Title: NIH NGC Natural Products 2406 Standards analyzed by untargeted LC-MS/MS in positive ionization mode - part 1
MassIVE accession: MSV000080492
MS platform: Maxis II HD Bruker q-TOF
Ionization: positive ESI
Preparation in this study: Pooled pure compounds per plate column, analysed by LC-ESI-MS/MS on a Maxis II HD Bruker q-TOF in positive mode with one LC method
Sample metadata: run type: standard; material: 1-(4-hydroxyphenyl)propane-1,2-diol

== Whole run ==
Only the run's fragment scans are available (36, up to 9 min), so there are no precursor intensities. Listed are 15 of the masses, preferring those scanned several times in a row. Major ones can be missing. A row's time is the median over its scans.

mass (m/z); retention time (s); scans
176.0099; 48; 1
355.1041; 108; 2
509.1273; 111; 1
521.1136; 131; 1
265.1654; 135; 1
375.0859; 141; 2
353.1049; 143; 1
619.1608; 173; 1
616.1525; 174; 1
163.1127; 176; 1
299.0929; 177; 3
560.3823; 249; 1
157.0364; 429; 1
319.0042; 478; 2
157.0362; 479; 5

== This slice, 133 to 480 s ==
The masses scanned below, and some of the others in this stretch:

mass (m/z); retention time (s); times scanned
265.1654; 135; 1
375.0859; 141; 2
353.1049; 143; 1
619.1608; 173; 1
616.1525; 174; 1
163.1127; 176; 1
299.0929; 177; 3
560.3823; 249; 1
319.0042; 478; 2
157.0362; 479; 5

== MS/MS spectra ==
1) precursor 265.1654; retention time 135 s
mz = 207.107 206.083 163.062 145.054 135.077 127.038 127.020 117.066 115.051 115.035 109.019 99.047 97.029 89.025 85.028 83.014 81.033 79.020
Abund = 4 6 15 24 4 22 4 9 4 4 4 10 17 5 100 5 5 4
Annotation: [M+H]+ of C12H24O6; a weak lead is 2-hexoxy-6-(hydroxymethyl)oxane-3,4,5-triol, CCCCCCOC1OC(CO)C(O)C(O)C1O or something close to it.
Possible structures for C12H24O6 [M+H]+ (probability): 2-hexoxy-6-(hydroxymethyl)oxane-3,4,5-triol, CCCCCCOC1OC(CO)C(O)C(O)C1O (0.31); none of these (0.69)
Peak assignments: 81.033 C5H5O+; 83.014 C4H3O2+; 85.028 C4H5O2+; 89.025 C3H5O3+; 97.029 C5H5O2+; 127.038 C6H7O3+; 163.062 C6H11O5+

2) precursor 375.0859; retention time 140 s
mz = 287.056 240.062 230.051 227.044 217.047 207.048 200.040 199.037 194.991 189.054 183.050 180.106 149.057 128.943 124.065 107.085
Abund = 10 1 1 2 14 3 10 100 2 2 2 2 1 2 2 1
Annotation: Best ion formula, uncertain: C22H15O6+. May be an in-source fragment. Much of the strong signal is not assigned to this ion.

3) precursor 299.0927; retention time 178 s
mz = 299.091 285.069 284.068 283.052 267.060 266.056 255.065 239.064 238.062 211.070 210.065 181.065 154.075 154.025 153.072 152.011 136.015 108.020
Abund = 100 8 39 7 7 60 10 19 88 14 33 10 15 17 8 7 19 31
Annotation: [M+H]+ of C17H14O5; a weak lead is 5-hydroxy-6,7-dimethoxyflavone, COc1cc2oc(-c3ccccc3)cc(=O)c2c(O)c1OC or something close to it.
Possible structures for C17H14O5 [M+H]+ (probability): 5-hydroxy-6,7-dimethoxyflavone, COc1cc2oc(-c3ccccc3)cc(=O)c2c(O)c1OC (0.32); none of these (0.68)
Peak assignments: 153.072 C12H9+; 181.065 C13H9O+; 255.065 C15H11O4+; 299.091 C17H15O5+ precursor

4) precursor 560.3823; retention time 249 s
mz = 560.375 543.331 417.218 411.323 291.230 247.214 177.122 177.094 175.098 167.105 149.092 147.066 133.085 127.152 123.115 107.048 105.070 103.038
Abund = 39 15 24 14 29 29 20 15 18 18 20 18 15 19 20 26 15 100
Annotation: Best ion formula, uncertain: C29H54NO9+.
Possible structures for C29H50O9 [M+NH4]+ (probability): CCCCCCCCCCCCCCCCOC(=O)C1C=C(O)C=CC1(O)C1OC(CO)C(O)C(O)C1O (0.07); CCCCCCCCCc1ccc(OCCOCCOCCOCCOCCOCCOCC(=O)O)cc1 (0.05); CCC(C)CCC(CC)c1ccc(OCCOCCOCCOCCOCCOCCOCC(=O)O)cc1 (0.03); none of these (0.85)
Peak assignments: 103.038 C4H7O3+; 105.070 C8H9+; 107.048 C7H7O+; 123.115 C9H15+; 133.085 C6H13O3+; 147.066 C6H11O4+; 175.098 C8H15O4+; 291.230 C19H31O2+; 411.323 C28H43O2+; 560.375 C29H54NO9+ precursor

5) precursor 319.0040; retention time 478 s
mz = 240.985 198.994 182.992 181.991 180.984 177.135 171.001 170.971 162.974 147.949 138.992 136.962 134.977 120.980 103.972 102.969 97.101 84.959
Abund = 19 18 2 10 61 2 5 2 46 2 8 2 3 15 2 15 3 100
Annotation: Likely inorganic or metal-containing ion.

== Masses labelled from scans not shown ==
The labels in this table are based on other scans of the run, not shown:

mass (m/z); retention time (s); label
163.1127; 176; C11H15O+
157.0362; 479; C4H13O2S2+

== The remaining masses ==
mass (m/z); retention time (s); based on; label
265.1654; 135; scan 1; tentatively 2-hexoxy-6-(hydroxymethyl)oxane-3,4,5-triol or an isomer, C12H24O6 [M+H]+
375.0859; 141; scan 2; tentatively C22H15O6+ (the spectrum may be mixed)
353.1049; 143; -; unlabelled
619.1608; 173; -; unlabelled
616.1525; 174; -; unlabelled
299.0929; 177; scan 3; tentatively 5-hydroxy-6,7-dimethoxyflavone or an isomer, C17H14O5 [M+H]+
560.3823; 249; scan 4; tentatively C29H54NO9+
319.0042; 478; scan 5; probably an inorganic or metal-containing ion